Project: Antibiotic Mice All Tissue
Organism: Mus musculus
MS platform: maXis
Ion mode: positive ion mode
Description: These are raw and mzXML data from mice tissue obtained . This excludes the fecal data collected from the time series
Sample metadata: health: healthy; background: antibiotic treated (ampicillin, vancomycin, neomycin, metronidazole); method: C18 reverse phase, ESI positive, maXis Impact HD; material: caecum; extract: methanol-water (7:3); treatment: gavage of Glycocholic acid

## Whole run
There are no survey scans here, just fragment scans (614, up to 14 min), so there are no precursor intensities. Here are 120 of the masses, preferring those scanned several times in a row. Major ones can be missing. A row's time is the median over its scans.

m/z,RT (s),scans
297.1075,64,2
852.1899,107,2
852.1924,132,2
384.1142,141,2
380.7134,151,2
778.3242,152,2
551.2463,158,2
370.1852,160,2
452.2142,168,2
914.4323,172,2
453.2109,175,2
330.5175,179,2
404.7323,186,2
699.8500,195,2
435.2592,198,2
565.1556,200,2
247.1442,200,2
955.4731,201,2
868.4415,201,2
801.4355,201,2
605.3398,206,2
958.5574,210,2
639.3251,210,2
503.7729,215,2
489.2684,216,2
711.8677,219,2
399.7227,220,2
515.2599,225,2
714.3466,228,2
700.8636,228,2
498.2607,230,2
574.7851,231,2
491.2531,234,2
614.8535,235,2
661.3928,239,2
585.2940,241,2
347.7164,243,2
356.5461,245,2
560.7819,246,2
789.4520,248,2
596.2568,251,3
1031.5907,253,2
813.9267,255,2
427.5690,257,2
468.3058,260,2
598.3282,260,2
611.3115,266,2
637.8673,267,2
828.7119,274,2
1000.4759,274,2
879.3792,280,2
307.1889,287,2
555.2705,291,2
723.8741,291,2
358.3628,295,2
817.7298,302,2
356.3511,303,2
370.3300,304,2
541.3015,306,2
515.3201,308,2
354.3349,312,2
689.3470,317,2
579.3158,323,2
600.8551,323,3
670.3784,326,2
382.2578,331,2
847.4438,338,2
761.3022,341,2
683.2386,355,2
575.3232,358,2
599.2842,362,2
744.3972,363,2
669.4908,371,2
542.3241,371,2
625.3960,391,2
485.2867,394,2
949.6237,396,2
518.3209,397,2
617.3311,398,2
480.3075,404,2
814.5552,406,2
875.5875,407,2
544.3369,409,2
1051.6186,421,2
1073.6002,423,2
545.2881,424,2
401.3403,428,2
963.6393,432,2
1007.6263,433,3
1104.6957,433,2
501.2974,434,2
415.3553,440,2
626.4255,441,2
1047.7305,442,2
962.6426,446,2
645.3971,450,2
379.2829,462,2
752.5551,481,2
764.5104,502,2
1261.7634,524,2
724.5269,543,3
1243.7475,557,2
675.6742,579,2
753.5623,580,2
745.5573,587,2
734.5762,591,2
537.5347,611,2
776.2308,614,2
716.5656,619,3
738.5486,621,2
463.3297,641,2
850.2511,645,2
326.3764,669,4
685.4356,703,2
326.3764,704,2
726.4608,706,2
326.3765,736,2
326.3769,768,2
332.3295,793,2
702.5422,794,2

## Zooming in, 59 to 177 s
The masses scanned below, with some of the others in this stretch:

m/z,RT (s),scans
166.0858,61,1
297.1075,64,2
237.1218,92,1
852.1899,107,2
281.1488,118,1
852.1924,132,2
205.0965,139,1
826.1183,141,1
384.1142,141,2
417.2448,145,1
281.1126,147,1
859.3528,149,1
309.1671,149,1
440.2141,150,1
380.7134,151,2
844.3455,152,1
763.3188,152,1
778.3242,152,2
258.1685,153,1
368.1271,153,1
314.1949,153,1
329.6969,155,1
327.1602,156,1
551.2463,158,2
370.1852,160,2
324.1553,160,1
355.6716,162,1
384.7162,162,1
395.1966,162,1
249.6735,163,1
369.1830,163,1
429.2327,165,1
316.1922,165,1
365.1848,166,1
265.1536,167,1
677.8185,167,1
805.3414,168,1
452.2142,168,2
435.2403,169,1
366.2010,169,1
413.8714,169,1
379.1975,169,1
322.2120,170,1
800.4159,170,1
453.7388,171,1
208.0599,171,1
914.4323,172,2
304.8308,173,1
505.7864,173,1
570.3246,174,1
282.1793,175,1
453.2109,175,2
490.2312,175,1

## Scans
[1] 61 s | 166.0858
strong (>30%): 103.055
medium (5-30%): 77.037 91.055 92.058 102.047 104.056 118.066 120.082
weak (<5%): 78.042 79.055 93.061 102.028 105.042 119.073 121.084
Best ion formula, uncertain: C9H12NO2+. The call may need more than this one scan. Estimated probability 0.60.
Assigned peaks:
91.055 = C7H7+
103.055 = C8H7+
118.066 = C8H8N+

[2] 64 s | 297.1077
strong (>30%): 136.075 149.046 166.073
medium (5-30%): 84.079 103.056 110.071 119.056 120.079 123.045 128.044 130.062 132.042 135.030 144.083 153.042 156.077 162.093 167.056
Best ion formula, uncertain: C13H17N2O6+. The call may need more than this one scan. Estimated probability 0.55.
Chance of each structure for C13H16N2O6 [M+H]+:
NC(CC(=O)NC(Cc1ccc(O)cc1)C(=O)O)C(=O)O 0.28
Aspartyltyrosine, NC(CC(=O)O)C(=O)NC(Cc1ccc(O)cc1)C(=O)O 0.09
something else 0.63
Assigned peaks:
123.045 = C7H7O2+
136.075 = C8H10NO+
153.042 = C7H7NO3+•
166.073 = C8H10N2O2+•

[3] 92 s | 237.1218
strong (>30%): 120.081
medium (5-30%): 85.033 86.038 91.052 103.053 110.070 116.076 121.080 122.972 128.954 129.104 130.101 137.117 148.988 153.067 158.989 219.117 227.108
Likely formula C12H16N2O3 ([M+H]+, ion C12H17N2O3+). This scan alone may not settle the call. Estimated probability 0.85.
Assigned peaks:
120.081 = C8H10N+
153.067 = C7H9N2O2+

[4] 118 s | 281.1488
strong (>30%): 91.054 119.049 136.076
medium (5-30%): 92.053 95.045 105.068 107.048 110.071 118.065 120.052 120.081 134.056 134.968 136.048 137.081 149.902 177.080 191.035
Likely formula C14H20N2O4 ([M+H]+, ion C14H21N2O4+). Estimated probability 0.97. Likely class: Carboxylic acids and derivatives.
Assigned peaks:
91.054 = C7H7+
107.048 = C7H7O+
118.065 = C8H8N+
119.049 = C8H7O+
120.081 = C8H10N+
136.076 = C8H10NO+

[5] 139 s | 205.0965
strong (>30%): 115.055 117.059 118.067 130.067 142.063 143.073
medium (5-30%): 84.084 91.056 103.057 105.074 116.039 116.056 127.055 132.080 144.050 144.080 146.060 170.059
Ion formula C11H13N2O2+; adduct and structure open. This scan alone may not settle the call.

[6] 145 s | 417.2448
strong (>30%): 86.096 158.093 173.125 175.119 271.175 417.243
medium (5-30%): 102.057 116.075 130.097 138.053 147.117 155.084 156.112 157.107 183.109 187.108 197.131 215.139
Likely formula C17H32N6O6 ([M+H]+, ion C17H33N6O6+). Estimated probability 0.85. Likely class: Polypeptides.
Assigned peaks:
86.096 = C5H12N+
130.097 = C5H12N3O+
147.117 = C11H15+
156.112 = C7H14N3O+
158.093 = C6H12N3O2+
175.119 = C6H15N4O2+
183.109 = C4H15N4O4+
187.108 = C8H15N2O3+
215.139 = C10H19N2O3+
271.175 = C12H23N4O3+
417.243 = precursor

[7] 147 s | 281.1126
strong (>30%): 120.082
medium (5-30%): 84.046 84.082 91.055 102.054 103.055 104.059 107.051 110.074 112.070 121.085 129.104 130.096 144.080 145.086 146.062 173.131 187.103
Best ion formula, uncertain: C13H17N2O5+.

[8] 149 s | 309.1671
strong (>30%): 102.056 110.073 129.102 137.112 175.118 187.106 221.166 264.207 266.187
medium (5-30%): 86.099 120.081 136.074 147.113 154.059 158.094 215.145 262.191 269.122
Low-mass fragments fit 147.113 C6H15N2O2+.

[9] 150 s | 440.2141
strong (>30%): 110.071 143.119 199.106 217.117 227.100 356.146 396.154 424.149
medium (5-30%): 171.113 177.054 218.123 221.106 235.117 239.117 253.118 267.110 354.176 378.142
Low-mass fragments fit 143.119 C7H15N2O+, 110.071 C5H8N3+.

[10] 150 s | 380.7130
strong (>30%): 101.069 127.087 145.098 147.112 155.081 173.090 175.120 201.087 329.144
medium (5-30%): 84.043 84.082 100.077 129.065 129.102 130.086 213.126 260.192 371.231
Low-mass fragments fit 129.065 C5H9N2O2+, 127.087 C6H11N2O+, 100.077 C5H10NO+.

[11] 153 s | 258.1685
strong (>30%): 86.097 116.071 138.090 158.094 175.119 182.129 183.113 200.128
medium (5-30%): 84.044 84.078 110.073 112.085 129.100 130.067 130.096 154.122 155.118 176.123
Best ion formula, uncertain: C13H24NO4+. The call may need more than this one scan.

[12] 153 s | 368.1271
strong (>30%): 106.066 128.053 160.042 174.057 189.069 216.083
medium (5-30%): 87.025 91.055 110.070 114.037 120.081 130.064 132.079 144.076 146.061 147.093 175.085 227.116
Likely formula C16H21N3O5S ([M+H]+, ion C16H22N3O5S+). Estimated probability 0.91. Likely class: Carboxylic acids and derivatives.
Chance of each structure for C16H21N3O5S [M+H]+:
CC1(C)SC(C(NC(=O)C(N)c2ccccc2)C(=O)O)NC1C(=O)O 0.48
something else 0.52
Assigned peaks:
91.055 = C7H7+
106.066 = C7H8N+
114.037 = C5H8NS+
120.081 = C8H10N+
128.053 = C6H10NS+
130.064 = C9H8N+
144.076 = C5H10N3O2+
160.042 = C6H10NO2S+
227.116 = C11H17NO4+•

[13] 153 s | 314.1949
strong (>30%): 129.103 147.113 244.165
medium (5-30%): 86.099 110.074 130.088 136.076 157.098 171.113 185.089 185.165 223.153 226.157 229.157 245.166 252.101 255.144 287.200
Low-mass fragments fit 136.076 C8H10NO+, 129.103 C6H13N2O+.

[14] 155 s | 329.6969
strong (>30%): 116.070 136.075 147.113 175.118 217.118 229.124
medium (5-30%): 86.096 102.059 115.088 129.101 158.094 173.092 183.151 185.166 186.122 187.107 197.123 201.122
Low-mass fragments fit 116.070 C5H10NO2+, 86.096 C5H12N+.

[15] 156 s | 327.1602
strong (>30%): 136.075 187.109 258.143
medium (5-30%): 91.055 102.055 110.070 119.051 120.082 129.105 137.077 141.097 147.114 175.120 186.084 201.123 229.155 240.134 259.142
Low-mass fragments fit 102.055 C4H8NO2+, 91.055 C7H7+.

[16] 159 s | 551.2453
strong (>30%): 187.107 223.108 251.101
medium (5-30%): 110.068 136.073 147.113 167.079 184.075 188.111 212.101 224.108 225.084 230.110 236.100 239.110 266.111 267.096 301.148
Likely formula C24H34N6O9 ([M+H]+, ion C24H35N6O9+). Estimated probability 0.92. Likely class: Polypeptides.
Chance of each structure for C24H34N6O9 [M+H]+:
CC(NC(=O)C1CCCN1C(=O)C(CC(N)=O)NC(=O)C(Cc1ccc(O)cc1)NC(=O)C(N)CO)C(=O)O (in silico) 0.22
something else 0.78
Assigned peaks:
147.113 = C6H15N2O2+
184.075 = C12H10NO+
223.108 = C11H15N2O3+
224.108 = C15H14NO+
225.084 = C5H13N4O6+

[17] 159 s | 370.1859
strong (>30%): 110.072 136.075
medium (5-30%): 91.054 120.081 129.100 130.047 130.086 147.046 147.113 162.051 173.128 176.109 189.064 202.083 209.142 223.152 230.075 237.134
Best ion formula, uncertain: C18H28NO7+. Estimated probability 0.52.
Assigned peaks:
91.054 = C7H7+
120.081 = C8H10N+
130.086 = C6H12NO2+
136.075 = C8H10NO+
209.142 = C12H19NO2+•
237.134 = C10H21O6+

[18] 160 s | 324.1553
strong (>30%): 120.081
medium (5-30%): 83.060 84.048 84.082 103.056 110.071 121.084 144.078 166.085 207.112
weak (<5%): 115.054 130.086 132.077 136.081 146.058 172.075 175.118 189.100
Likely formula C15H21N3O5 ([M+H]+, ion C15H22N3O5+). Estimated probability 0.90.
Assigned peaks:
83.060 = C4H7N2+
110.071 = C5H8N3+
115.054 = C9H7+
120.081 = C8H10N+
172.075 = C11H10NO+
207.112 = C11H15N2O2+

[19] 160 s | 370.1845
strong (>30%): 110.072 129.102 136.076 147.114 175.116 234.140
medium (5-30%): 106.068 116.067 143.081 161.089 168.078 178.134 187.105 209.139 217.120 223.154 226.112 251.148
Low-mass fragments fit 143.081 C6H11N2O2+, 136.076 C8H10NO+.

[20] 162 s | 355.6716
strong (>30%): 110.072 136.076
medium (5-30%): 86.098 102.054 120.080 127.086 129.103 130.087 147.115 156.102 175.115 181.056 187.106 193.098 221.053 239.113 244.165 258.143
Low-mass fragments fit 136.076 C8H10NO+, 130.087 C6H12NO2+, 129.103 C6H13N2O+, 120.080 C8H10N+, 102.054 C4H8NO2+.

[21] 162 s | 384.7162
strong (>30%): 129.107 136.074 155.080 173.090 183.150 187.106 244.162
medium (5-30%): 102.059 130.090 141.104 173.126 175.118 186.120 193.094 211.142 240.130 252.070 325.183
Unknown.

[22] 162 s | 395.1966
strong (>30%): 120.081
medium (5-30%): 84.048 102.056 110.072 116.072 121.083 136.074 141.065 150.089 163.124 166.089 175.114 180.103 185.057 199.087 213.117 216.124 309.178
Likely formula C23H26N2O4 ([M+H]+, ion C23H27N2O4+). Estimated probability 0.72.
Assigned peaks:
102.056 = C4H8NO2+
120.081 = C8H10N+
141.065 = C6H9N2O2+
163.124 = C10H15N2+
185.057 = C7H9N2O4+
199.087 = C12H11N2O+
216.124 = C10H18NO4+

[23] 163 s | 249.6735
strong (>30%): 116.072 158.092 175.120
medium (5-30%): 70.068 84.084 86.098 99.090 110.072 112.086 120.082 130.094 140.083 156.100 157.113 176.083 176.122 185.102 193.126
No annotation.

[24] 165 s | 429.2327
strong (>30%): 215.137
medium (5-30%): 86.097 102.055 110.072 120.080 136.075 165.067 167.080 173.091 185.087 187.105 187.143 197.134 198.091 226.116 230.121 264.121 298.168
Likely formula C19H32N4O7 ([M+H]+, ion C19H33N4O7+). Estimated probability 0.87. Likely class: Polypeptides. This scan alone may not settle the call.
Chance of each structure for C19H32N4O7 [M+H]+:
CC(C)C(N)C(=O)NC(CC(=O)O)C(=O)N1CCCC1C(=O)NC(C(=O)O)C(C)C (in silico) 0.11
something else 0.89
Assigned peaks:
86.097 = C5H12N+
102.055 = C4H8NO2+
120.080 = C8H10N+
136.075 = C8H10NO+
173.091 = C7H13N2O3+
187.143 = C9H19N2O2+
197.134 = C15H17+
198.091 = C13H12NO+

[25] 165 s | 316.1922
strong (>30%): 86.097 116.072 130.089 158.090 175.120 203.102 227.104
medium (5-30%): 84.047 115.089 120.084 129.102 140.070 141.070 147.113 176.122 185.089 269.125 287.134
Low-mass fragments fit 141.070 C11H9+, 86.097 C5H12N+.

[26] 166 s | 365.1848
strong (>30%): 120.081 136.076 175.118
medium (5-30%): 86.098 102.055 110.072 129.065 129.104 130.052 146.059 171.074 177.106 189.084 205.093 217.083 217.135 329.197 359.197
Best ion formula, uncertain: C22H25N2O3+.

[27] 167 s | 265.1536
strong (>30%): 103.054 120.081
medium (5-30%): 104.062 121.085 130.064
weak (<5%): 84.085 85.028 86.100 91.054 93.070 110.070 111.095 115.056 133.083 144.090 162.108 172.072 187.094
Tentatively Phenylalanylvaline, CC(C)C(NC(=O)C(N)Cc1ccccc1)C(=O)O or a related isomer (C14H20N2O3, [M+H]+). Estimated probability 0.64. Likely class: Carboxylic acids and derivatives.
Assigned peaks:
103.054 = C8H7+
120.081 = C8H10N+
130.064 = C9H8N+

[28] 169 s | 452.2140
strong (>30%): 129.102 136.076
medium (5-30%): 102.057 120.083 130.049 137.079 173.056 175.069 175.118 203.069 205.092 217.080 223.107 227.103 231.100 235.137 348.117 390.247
Low-mass fragments fit 136.076 C8H10NO+, 130.049 C5H8NO3+.

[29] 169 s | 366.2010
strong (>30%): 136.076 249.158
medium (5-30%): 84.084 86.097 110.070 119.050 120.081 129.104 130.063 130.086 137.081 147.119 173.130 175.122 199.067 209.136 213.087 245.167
Tentatively Tyr-Leu-Ala, CC(C)CC(NC(=O)C(N)Cc1ccc(O)cc1)C(=O)NC(C)C(=O)O or a related isomer (C18H27N3O5, [M+H]+). Estimated probability 0.50.
Chance of each structure for C18H27N3O5 [M+H]+:
Tyr-Leu-Ala, CC(C)CC(NC(=O)C(N)Cc1ccc(O)cc1)C(=O)NC(C)C(=O)O 0.23
Tyr-Ile-Ala, CCC(C)C(NC(=O)C(N)Cc1ccc(O)cc1)C(=O)NC(C)C(=O)O 0.13
Tyr-Ala-Leu, CC(C)CC(NC(=O)C(C)NC(=O)C(N)Cc1ccc(O)cc1)C(=O)O 0.12
Ile-Tyr-Ala, CCC(C)C(N)C(=O)NC(Cc1ccc(O)cc1)C(=O)NC(C)C(=O)O 0.06
Leu-Tyr-Ala, CC(C)CC(N)C(=O)NC(Cc1ccc(O)cc1)C(=O)NC(C)C(=O)O 0.05
something else 0.41
Assigned peaks:
86.097 = C5H12N+
119.050 = C8H7O+
120.081 = C8H10N+
130.086 = C6H12NO2+
136.076 = C8H10NO+
175.122 = C11H15N2+
213.087 = C9H13N2O4+

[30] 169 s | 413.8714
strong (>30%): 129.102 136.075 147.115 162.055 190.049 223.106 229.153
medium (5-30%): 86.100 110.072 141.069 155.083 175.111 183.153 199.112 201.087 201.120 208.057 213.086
Low-mass fragments fit 141.069 C11H9+.

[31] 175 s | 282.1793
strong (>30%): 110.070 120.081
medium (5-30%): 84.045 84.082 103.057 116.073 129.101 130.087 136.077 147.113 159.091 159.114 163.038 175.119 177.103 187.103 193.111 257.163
Low-mass fragments fit 147.113 C6H15N2O2+, 84.045 C4H6NO+.

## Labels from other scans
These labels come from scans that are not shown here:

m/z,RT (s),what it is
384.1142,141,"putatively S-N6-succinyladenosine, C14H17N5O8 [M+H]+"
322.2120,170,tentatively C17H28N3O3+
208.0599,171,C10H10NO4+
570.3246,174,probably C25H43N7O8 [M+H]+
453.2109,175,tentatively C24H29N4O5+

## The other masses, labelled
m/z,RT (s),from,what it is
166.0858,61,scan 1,tentatively C9H12NO2+
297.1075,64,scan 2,tentatively C13H17N2O6+
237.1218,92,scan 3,probably C12H16N2O3 [M+H]+
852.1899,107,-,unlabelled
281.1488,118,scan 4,probably C14H20N2O4 [M+H]+
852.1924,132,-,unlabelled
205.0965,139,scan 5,probably C11H13N2O2+
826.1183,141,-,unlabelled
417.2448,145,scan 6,probably C17H32N6O6 [M+H]+
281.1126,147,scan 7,tentatively C13H17N2O5+
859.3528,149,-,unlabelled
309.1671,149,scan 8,unlabelled
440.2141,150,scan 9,unlabelled
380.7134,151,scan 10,unlabelled
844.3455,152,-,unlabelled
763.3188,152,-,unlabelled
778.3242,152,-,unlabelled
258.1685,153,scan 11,tentatively C13H24NO4+
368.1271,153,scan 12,probably C16H21N3O5S [M+H]+
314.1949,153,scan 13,unlabelled
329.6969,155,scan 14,unlabelled
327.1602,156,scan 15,unlabelled
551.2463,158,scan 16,probably C24H34N6O9 [M+H]+
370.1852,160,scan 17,tentatively C18H28NO7+
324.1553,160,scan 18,probably C15H21N3O5 [M+H]+
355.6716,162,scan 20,unlabelled
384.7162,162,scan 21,unlabelled
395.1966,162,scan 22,probably C23H26N2O4 [M+H]+
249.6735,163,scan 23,unlabelled
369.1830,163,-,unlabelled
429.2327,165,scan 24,probably C19H32N4O7 [M+H]+
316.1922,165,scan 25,unlabelled
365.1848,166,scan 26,tentatively C22H25N2O3+
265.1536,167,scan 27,"tentatively Phenylalanylvaline or an isomer, C14H20N2O3 [M+H]+"
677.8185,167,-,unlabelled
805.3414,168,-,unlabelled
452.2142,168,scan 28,unlabelled
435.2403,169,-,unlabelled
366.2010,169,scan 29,"tentatively Tyr-Leu-Ala or an isomer, C18H27N3O5 [M+H]+"
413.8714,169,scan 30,unlabelled
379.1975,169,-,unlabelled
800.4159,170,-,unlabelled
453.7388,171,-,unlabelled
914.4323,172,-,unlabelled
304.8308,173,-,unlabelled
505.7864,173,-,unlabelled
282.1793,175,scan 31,unlabelled
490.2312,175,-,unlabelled